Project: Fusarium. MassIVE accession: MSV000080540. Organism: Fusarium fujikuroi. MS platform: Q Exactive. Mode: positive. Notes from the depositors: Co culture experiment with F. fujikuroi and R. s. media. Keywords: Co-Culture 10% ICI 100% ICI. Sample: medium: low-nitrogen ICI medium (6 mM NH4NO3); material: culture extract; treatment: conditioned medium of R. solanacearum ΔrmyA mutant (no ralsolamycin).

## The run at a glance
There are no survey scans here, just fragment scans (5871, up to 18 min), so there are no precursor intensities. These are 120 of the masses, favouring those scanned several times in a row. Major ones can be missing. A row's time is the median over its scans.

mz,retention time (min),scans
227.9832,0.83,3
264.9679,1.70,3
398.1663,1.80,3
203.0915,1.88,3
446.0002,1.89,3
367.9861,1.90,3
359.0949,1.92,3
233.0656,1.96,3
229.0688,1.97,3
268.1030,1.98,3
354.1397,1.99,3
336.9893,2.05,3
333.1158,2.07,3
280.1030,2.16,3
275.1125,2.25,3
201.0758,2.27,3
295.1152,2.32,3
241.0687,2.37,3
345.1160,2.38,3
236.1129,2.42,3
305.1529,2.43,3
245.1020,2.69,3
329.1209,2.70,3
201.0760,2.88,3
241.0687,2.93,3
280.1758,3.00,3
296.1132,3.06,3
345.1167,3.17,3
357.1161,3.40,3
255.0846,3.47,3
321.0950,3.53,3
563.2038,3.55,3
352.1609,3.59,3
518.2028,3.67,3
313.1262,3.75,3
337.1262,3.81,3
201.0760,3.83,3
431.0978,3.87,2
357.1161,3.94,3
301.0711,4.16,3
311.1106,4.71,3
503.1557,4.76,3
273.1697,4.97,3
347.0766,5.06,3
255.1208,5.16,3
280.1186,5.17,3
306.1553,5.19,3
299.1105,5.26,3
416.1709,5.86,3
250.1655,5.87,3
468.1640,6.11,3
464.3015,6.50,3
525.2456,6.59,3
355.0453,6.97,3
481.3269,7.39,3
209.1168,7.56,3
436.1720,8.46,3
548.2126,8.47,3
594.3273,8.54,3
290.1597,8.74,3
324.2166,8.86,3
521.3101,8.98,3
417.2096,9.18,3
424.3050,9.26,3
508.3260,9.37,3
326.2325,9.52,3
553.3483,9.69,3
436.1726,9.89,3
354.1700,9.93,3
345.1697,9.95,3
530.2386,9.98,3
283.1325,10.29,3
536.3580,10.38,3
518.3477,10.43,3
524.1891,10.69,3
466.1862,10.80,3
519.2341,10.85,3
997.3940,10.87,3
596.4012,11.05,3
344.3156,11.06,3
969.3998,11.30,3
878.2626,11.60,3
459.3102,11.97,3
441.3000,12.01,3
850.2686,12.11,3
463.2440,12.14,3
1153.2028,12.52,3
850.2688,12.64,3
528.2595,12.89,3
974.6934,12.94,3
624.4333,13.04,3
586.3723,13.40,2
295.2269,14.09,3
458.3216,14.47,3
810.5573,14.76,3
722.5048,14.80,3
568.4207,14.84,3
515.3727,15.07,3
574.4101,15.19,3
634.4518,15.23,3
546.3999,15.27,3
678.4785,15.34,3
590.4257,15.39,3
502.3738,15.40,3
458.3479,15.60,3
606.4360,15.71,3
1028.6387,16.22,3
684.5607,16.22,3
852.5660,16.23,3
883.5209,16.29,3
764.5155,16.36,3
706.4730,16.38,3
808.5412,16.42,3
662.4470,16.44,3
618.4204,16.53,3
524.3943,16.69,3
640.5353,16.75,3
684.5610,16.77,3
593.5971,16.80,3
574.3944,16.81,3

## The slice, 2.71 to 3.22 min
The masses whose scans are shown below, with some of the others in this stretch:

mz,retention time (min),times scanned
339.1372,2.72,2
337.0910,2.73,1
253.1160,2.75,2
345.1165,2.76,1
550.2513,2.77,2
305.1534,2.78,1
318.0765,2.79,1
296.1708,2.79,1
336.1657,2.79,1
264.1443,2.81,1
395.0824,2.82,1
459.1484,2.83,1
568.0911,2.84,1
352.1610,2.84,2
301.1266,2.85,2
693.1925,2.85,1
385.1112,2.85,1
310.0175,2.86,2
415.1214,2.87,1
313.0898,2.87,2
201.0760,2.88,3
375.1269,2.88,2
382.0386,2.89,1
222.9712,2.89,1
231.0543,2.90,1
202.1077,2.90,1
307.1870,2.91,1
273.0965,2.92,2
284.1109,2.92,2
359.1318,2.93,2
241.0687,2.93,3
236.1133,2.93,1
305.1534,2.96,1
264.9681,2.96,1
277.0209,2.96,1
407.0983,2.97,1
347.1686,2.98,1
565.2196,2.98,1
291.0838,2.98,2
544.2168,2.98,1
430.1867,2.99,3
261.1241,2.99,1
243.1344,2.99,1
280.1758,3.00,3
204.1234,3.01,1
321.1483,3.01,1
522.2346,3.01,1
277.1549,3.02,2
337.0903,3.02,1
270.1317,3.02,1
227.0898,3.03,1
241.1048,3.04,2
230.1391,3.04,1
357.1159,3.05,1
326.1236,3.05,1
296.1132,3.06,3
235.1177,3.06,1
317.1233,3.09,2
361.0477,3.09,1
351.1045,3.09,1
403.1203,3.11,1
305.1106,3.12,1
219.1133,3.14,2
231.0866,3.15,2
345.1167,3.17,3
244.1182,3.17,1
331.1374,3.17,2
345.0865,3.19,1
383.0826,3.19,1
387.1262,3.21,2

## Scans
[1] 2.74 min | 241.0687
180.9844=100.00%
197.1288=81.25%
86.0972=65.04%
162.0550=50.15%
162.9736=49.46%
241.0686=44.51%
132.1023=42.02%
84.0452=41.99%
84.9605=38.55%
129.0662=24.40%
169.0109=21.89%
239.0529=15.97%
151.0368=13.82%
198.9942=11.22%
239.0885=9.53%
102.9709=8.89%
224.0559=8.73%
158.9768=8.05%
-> Low-mass fragments fit 129.0662 C5H9N2O2+, 84.0452 C4H6NO+. Often a marker: 84.0452 (glutamate or glutamine fragment); isomers are possible. No confident formula. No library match.

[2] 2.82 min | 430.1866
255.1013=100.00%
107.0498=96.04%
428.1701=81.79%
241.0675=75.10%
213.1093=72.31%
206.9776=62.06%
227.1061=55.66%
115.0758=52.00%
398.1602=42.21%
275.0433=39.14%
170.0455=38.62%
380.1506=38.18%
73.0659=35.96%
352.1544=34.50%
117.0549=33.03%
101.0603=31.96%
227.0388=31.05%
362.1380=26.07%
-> Reads as metal adduct ion.

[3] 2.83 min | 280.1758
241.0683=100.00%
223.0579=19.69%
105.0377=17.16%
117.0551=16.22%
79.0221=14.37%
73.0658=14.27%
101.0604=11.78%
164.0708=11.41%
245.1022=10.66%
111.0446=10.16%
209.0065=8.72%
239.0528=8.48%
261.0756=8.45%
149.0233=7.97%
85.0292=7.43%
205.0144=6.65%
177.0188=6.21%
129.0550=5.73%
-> Low-mass fragments fit 117.0551 C5H9O3+, 101.0604 C5H9O2+, 73.0658 C4H9O+. No confident formula. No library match.

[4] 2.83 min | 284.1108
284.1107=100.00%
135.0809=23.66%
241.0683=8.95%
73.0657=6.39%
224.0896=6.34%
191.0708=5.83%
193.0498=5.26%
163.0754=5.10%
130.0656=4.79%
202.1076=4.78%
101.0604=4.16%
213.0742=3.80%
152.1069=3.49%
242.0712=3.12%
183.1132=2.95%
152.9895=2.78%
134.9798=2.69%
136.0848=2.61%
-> Losses from the precursor: C2H4O2 to 224.0896. Low-mass fragments fit 130.0656 C9H8N+, 101.0604 C5H9O2+, 73.0657 C4H9O+. Often a marker: 130.0656 (indole methylene); isomers are possible. Ranked ion formulas (unconfirmed): C11H19NNaO6+, score 0.10. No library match.

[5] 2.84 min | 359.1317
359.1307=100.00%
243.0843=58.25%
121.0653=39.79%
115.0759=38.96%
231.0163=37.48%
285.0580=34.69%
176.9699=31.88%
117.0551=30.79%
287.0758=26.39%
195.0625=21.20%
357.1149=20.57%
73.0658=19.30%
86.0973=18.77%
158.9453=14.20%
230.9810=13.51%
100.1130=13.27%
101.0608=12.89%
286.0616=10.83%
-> Low-mass fragments fit 121.0653 C8H9O+, 117.0551 C5H9O3+, 115.0759 C6H11O2+, 101.0608 C5H9O2+, 100.1130 C6H14N+, 86.0973 C5H12N+, 73.0658 C4H9O+. Often a marker: 86.0973 (leucine or isoleucine immonium); isomers are possible. No confident formula. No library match.

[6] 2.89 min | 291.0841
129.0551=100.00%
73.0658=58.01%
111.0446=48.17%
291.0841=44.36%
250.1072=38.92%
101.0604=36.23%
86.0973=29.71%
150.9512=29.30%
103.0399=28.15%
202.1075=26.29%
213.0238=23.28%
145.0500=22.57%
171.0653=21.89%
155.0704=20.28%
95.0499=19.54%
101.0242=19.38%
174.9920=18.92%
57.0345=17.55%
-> Low-mass fragments fit 129.0551 C6H9O3+, 111.0446 C6H7O2+, 103.0399 C4H7O3+, 101.0604 C5H9O2+, 101.0242 C4H5O3+, 95.0499 C6H7O+, 86.0973 C5H12N+, 73.0658 C4H9O+. Often a marker: 86.0973 (leucine or isoleucine immonium); isomers are possible. No confident formula. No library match.

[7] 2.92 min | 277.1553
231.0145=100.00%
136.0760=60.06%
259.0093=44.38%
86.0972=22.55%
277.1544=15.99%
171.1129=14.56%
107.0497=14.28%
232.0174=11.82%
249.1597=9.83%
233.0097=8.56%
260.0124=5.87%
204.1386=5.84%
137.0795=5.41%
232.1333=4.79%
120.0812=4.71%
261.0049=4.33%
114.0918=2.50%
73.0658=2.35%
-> Ion C15H21N2O3+, likely [M+H]+ of C15H20N2O3; structure open. Much of the strong signal is not assigned to this ion.

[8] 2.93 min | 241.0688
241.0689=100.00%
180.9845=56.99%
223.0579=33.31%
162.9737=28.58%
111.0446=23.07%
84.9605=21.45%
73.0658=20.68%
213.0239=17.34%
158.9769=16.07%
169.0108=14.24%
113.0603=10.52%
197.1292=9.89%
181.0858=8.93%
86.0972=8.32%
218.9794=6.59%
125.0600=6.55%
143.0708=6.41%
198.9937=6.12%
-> Low-mass fragments fit 143.0708 C7H11O3+, 125.0600 C7H9O2+, 113.0603 C6H9O2+, 111.0446 C6H7O2+, 73.0658 C4H9O+. No confident formula. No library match.

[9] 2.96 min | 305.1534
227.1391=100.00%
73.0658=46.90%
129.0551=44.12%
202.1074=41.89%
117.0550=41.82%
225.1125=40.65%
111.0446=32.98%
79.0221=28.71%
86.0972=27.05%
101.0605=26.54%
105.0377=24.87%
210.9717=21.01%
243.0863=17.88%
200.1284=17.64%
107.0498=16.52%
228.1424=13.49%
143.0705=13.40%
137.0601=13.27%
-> Low-mass fragments fit 129.0551 C6H9O3+, 117.0550 C5H9O3+, 111.0446 C6H7O2+, 107.0498 C7H7O+, 101.0605 C5H9O2+, 86.0972 C5H12N+. Often a marker: 86.0972 (leucine or isoleucine immonium); isomers are possible. No confident formula. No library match.

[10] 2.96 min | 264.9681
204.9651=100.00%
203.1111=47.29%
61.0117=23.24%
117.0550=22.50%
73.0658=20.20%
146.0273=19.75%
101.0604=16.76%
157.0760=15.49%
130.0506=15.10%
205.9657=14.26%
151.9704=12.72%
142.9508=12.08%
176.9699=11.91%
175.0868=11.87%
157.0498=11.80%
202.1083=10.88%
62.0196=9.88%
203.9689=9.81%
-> No confident formula. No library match.

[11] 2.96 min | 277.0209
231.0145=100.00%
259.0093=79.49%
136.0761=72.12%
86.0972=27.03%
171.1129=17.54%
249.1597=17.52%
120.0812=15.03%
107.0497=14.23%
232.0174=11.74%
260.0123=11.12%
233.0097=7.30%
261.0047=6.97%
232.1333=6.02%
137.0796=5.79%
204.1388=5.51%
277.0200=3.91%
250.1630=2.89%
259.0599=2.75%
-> No confident formula. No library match.

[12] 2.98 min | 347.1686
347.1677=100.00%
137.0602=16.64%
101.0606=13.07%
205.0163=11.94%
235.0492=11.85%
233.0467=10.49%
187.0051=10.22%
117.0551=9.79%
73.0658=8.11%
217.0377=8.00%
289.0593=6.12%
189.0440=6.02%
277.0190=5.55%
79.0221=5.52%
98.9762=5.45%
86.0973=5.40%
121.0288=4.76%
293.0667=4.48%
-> Low-mass fragments fit 117.0551 C5H9O3+, 101.0606 C5H9O2+, 86.0973 C5H12N+, 73.0658 C4H9O+. Often a marker: 86.0973 (leucine or isoleucine immonium); isomers are possible. No confident formula. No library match.

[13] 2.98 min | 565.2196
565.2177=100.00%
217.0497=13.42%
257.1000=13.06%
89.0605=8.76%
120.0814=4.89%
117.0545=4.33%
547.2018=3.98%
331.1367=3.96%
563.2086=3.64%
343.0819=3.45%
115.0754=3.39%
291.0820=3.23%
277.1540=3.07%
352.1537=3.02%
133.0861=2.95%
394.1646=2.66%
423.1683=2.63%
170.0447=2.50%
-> Low-mass fragments fit 120.0814 C8H10N+, 117.0545 C5H9O3+, 89.0605 C4H9O2+. Often a marker: 120.0814 (phenylalanine immonium), 89.0605 (polyethylene glycol unit); isomers are possible. No confident formula. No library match.

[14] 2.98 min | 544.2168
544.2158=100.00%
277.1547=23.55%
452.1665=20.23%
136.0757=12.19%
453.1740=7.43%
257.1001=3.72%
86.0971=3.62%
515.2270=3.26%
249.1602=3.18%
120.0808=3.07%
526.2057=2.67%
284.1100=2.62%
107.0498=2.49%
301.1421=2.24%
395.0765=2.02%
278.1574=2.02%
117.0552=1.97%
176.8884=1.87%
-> Low-mass fragments fit 120.0808 C8H10N+, 117.0552 C5H9O3+, 107.0498 C7H7O+, 86.0971 C5H12N+. Often a marker: 86.0971 (leucine or isoleucine immonium); isomers are possible. No confident formula. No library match.

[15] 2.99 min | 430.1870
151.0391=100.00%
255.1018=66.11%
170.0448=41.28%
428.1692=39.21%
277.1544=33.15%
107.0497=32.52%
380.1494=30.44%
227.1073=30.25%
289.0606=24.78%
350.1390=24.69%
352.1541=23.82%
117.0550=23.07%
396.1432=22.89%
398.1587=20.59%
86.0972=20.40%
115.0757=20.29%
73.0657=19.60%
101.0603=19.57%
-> Tentative composition C23H28NO7+. A better scan would help confirm this.
Annotated peaks: 380.1494 C22H22NO5+; 352.1541 C21H22NO4+ (C2H6O3 lost); 350.1390 C21H20NO4+; 255.1018 C16H15O3+; 227.1073 C15H15O2+; 170.0448 C7H8NO4+; 151.0391 C8H7O3+; 117.0550 C5H9O3+; 115.0757 C6H11O2+; 107.0497 C7H7O+; 101.0603 C5H9O2+; 86.0972 C5H12N+; 73.0657 C4H9O+

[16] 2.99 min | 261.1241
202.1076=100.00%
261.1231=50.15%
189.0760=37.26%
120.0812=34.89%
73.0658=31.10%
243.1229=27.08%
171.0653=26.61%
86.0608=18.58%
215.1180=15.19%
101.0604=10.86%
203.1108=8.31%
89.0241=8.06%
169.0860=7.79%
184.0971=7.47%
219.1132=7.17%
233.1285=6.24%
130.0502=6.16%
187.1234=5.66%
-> Tentative composition C14H17N2O3+. A better scan would help confirm this. Much of the strong signal is not assigned to this ion.

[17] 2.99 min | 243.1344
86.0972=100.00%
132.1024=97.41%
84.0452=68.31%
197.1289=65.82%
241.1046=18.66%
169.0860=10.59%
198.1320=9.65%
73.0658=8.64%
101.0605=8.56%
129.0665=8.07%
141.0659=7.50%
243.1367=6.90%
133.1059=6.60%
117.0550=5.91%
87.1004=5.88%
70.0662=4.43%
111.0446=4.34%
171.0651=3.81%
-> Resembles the [M+H]+ spectrum of Pyroglutamylvaline (CC(C)C(NC(=O)C1CCC(=O)N1)C(=O)O, m/z 229.1183); the precursor differs by +CH2. Formula C11H18N2O4, [M+H]+. The scaffold is a hypothesis.
Annotated peaks: 243.1367 C11H19N2O4+ (precursor); 197.1289 C10H17N2O2+ (CH2O2 lost); 132.1024 C6H14NO2+; 129.0665 C5H9N2O2+; 86.0972 C5H12N+; 84.0452 C4H6NO+; 70.0662 C4H8N+

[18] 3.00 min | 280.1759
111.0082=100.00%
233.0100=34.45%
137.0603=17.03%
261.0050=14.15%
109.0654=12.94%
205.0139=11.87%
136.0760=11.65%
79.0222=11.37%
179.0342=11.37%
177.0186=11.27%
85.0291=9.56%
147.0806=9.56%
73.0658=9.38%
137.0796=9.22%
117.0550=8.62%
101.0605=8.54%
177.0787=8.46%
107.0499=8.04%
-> Tentative composition C12H26NO6+. A better scan would help confirm this.
Annotated peaks: 147.0806 C10H11O+; 137.0603 C8H9O2+; 117.0550 C5H9O3+; 111.0082 C5H3O3+; 109.0654 C7H9O+; 107.0499 C7H7O+; 101.0605 C5H9O2+; 85.0291 C4H5O2+; 73.0658 C4H9O+

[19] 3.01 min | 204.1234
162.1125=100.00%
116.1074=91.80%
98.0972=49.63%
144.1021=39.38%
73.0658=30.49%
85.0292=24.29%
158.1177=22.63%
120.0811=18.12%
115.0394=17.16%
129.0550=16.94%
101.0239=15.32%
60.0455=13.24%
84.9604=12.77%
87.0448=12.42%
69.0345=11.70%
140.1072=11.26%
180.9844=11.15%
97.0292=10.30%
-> Composition C9H18NO4+; not identified further. Likely class: Carboxylic acids and derivatives.
Annotated peaks: 162.1125 C7H16NO3+ (C2H2O lost); 158.1177 C8H16NO2+ (CH2O2 lost); 144.1021 C7H14NO2+ (C2H4O2 lost); 140.1072 C8H14NO+ (CH2O2 + H2O lost); 129.0550 C6H9O3+ (C3H9NO lost); 120.0811 C8H10N+; 116.1074 C6H14NO+ (C3H4O3 lost); 115.0394 C5H7O3+ (C4H11NO lost); 101.0239 C4H5O3+; 98.0972 C6H12N+; 97.0292 C5H5O2+; 87.0448 C4H7O2+; 85.0292 C4H5O2+; 73.0658 C4H9O+; 69.0345 C4H5O+; 60.0455 C2H6NO+

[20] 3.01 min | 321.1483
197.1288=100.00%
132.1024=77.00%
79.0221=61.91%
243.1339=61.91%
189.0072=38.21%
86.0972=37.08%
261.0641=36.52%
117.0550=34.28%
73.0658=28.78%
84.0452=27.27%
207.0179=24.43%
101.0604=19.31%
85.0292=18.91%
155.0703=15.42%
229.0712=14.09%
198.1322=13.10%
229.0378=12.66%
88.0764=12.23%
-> Low-mass fragments fit 132.1024 C6H14NO2+, 117.0550 C5H9O3+, 101.0604 C5H9O2+, 88.0764 C4H10NO+, 86.0972 C5H12N+, 85.0292 C4H5O2+, 84.0452 C4H6NO+, 73.0658 C4H9O+. Often a marker: 86.0972 (leucine or isoleucine immonium), 84.0452 (glutamate or glutamine fragment); isomers are possible. Ranked ion formulas (unconfirmed): C13H25N2O5S+, score 0.12. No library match.

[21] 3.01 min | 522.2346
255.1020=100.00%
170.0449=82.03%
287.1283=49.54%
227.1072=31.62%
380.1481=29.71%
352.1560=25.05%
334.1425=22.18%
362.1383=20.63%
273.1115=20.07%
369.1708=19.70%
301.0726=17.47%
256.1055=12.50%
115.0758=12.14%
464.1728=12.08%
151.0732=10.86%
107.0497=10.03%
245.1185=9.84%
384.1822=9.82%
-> Low-mass fragments fit 115.0758 C6H11O2+, 107.0497 C7H7O+. No confident formula. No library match.

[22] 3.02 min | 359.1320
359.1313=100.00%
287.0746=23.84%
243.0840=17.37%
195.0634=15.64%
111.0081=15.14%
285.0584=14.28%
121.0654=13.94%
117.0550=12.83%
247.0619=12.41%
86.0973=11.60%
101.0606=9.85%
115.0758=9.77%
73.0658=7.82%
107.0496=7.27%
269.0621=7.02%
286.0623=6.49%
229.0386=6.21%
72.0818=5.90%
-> Low-mass fragments fit 121.0654 C8H9O+, 117.0550 C5H9O3+, 115.0758 C6H11O2+, 111.0081 C5H3O3+, 107.0496 C7H7O+, 101.0606 C5H9O2+, 86.0973 C5H12N+, 73.0658 C4H9O+. Often a marker: 86.0973 (leucine or isoleucine immonium); isomers are possible. No confident formula. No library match.

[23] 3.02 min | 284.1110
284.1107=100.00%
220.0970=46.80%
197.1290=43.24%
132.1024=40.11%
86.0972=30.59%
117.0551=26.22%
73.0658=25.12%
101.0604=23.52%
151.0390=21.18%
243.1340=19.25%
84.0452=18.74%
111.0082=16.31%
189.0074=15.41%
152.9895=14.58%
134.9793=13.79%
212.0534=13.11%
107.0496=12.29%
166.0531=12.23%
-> Losses from the precursor: CH2O2 + H2O to 220.0970. Low-mass fragments fit 132.1024 C6H14NO2+, 117.0551 C5H9O3+, 107.0496 C7H7O+, 101.0604 C5H9O2+, 86.0972 C5H12N+, 84.0452 C4H6NO+, 73.0658 C4H9O+. Often a marker: 86.0972 (leucine or isoleucine immonium), 84.0452 (glutamate or glutamine fragment); isomers are possible. No confident formula. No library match.

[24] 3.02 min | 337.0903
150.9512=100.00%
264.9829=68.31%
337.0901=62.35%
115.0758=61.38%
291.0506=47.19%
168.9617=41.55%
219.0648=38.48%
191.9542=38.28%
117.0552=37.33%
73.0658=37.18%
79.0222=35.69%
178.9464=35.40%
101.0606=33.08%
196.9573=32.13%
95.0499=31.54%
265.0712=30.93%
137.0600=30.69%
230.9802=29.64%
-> Losses from the precursor: C2H6O to 291.0506. Low-mass fragments fit 117.0552 C5H9O3+, 115.0758 C6H11O2+, 101.0606 C5H9O2+, 95.0499 C6H7O+, 73.0658 C4H9O+. No confident formula. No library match.

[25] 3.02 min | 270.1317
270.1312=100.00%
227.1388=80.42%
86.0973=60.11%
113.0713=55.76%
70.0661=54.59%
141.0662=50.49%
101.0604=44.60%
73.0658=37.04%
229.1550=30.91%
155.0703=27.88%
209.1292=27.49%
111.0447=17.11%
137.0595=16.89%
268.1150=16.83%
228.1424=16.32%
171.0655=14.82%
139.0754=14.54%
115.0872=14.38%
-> Low-mass fragments fit 115.0872 C5H11N2O+, 113.0713 C5H9N2O+, 101.0604 C5H9O2+, 86.0973 C5H12N+, 73.0658 C4H9O+, 70.0661 C4H8N+. Often a marker: 86.0973 (leucine or isoleucine immonium), 70.0661 (proline immonium); isomers are possible. No confident formula. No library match.

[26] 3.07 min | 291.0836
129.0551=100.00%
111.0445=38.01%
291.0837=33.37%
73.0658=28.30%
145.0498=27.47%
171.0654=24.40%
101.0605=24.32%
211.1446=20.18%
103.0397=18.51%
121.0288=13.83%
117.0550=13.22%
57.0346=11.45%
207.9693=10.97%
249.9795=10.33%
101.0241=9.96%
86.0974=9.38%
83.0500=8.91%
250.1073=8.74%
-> Low-mass fragments fit 129.0551 C6H9O3+, 117.0550 C5H9O3+, 111.0445 C6H7O2+, 103.0397 C4H7O3+, 101.0605 C5H9O2+, 101.0241 C4H5O3+, 86.0974 C5H12N+, 83.0500 C5H7O+. Ranked ion formulas (unconfirmed): C13H16NaO6+, score 0.08. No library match.

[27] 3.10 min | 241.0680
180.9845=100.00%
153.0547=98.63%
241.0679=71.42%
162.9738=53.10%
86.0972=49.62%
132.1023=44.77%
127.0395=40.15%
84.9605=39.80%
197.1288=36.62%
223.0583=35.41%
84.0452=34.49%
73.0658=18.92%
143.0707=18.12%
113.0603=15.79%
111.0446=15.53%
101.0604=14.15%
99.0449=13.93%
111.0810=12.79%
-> Losses from the precursor: H2O to 223.0583. Low-mass fragments fit 143.0707 C7H11O3+, 127.0395 C6H7O3+, 113.0603 C6H9O2+, 111.0810 C7H11O+, 111.0446 C6H7O2+, 101.0604 C5H9O2+, 99.0449 C5H7O2+, 73.0658 C4H9O+. No confident formula. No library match.

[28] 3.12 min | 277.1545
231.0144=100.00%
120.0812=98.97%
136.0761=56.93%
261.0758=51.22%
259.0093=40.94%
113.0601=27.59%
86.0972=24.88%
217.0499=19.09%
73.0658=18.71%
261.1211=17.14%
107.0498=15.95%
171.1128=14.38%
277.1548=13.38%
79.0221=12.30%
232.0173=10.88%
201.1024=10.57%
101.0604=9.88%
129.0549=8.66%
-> Composition C15H21N2O3+; not identified further. Likely class: Carboxylic acids and derivatives.
Annotated peaks: 277.1548 C15H21N2O3+ (precursor); 201.1024 C12H13N2O+ (C3H8O2 lost); 171.1128 C8H15N2O2+; 136.0761 C8H10NO+; 129.0549 C6H9O3+; 120.0812 C8H10N+; 113.0601 C6H9O2+; 107.0498 C7H7O+; 101.0604 C5H9O2+; 86.0972 C5H12N+; 73.0658 C4H9O+

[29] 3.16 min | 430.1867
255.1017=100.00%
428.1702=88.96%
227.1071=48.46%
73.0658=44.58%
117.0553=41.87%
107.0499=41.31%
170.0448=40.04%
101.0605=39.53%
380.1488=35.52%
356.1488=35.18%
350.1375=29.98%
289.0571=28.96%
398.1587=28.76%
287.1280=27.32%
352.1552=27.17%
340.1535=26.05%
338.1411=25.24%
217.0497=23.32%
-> Ion C23H28NO7+, likely [M+H]+ of C23H27NO7; structure open.
Annotated peaks: 352.1552 C21H22NO4+ (C2H6O3 lost); 350.1375 C18H22O7+•; 340.1535 C17H24O7+•; 338.1411 C20H20NO4+ (C3H8O3 lost); 287.1280 C17H19O4+; 255.1017 C16H15O3+; 227.1071 C15H15O2+; 217.0497 C12H9O4+; 170.0448 C7H8NO4+; 117.0553 C5H9O3+; 107.0499 C7H7O+; 101.0605 C5H9O2+; 73.0658 C4H9O+

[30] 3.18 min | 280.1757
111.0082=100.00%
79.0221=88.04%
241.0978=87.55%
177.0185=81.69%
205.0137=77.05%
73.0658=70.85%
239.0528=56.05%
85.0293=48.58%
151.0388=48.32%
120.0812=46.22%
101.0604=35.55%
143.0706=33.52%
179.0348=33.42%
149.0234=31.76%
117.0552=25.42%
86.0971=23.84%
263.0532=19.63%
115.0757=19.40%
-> Tentative composition C12H26NO6+. A better scan would help confirm this.

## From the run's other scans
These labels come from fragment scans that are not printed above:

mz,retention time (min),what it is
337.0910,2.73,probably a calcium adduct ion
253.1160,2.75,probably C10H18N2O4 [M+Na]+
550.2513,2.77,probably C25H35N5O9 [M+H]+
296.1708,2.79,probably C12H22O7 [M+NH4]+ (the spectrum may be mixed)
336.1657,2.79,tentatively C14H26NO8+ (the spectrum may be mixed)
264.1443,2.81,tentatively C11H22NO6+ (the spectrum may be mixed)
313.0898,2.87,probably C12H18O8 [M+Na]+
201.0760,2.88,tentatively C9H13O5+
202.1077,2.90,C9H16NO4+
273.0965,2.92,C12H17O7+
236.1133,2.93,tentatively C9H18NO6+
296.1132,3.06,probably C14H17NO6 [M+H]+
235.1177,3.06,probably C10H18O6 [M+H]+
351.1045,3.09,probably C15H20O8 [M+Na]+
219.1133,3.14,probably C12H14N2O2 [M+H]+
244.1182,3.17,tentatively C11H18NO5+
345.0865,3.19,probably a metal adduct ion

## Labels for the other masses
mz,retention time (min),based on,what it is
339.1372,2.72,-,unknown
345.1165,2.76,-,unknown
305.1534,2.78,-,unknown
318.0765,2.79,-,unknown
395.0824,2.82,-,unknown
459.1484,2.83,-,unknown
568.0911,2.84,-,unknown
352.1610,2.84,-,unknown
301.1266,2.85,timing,probably [M+Na]+ of the molecule that gives 296.1708 (C12H22O7)
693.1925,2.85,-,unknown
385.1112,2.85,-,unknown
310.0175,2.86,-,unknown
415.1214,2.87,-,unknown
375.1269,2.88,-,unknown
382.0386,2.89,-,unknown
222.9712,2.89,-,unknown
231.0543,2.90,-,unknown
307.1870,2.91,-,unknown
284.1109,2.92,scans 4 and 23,unknown
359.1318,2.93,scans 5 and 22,unknown
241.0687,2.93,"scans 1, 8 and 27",unknown
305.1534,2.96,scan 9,unknown
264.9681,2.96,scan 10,unknown
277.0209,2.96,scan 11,unknown
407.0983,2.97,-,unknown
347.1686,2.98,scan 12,unknown
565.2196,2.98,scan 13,unknown
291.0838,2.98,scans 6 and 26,unknown
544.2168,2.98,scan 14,unknown
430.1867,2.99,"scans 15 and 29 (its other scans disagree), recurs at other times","probably C23H27NO7 [M+H]+ (perhaps background, or a peak's tail)"
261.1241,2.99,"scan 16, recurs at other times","tentatively C14H17N2O3+ (the spectrum may be mixed) (perhaps background, or a peak's tail)"
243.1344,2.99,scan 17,probably C11H18N2O4 [M+H]+
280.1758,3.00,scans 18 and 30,tentatively C12H26NO6+
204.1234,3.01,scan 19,C9H18NO4+
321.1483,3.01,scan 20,unknown
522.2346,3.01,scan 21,unknown
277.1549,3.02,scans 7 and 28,probably C15H20N2O3 [M+H]+ (the spectrum may be mixed)
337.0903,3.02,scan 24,unknown
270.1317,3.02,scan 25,unknown
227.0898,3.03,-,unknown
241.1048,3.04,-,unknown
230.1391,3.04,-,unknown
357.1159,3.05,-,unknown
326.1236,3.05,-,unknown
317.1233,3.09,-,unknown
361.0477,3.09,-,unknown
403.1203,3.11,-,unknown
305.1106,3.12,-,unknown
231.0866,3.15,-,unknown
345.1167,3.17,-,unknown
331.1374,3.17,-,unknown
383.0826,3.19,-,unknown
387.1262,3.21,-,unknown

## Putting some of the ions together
- At 2.79 min, 2 masses probably come from one molecule, C12H22O7: 296.1708 [M+NH4]+ and 301.1266 [M+Na]+.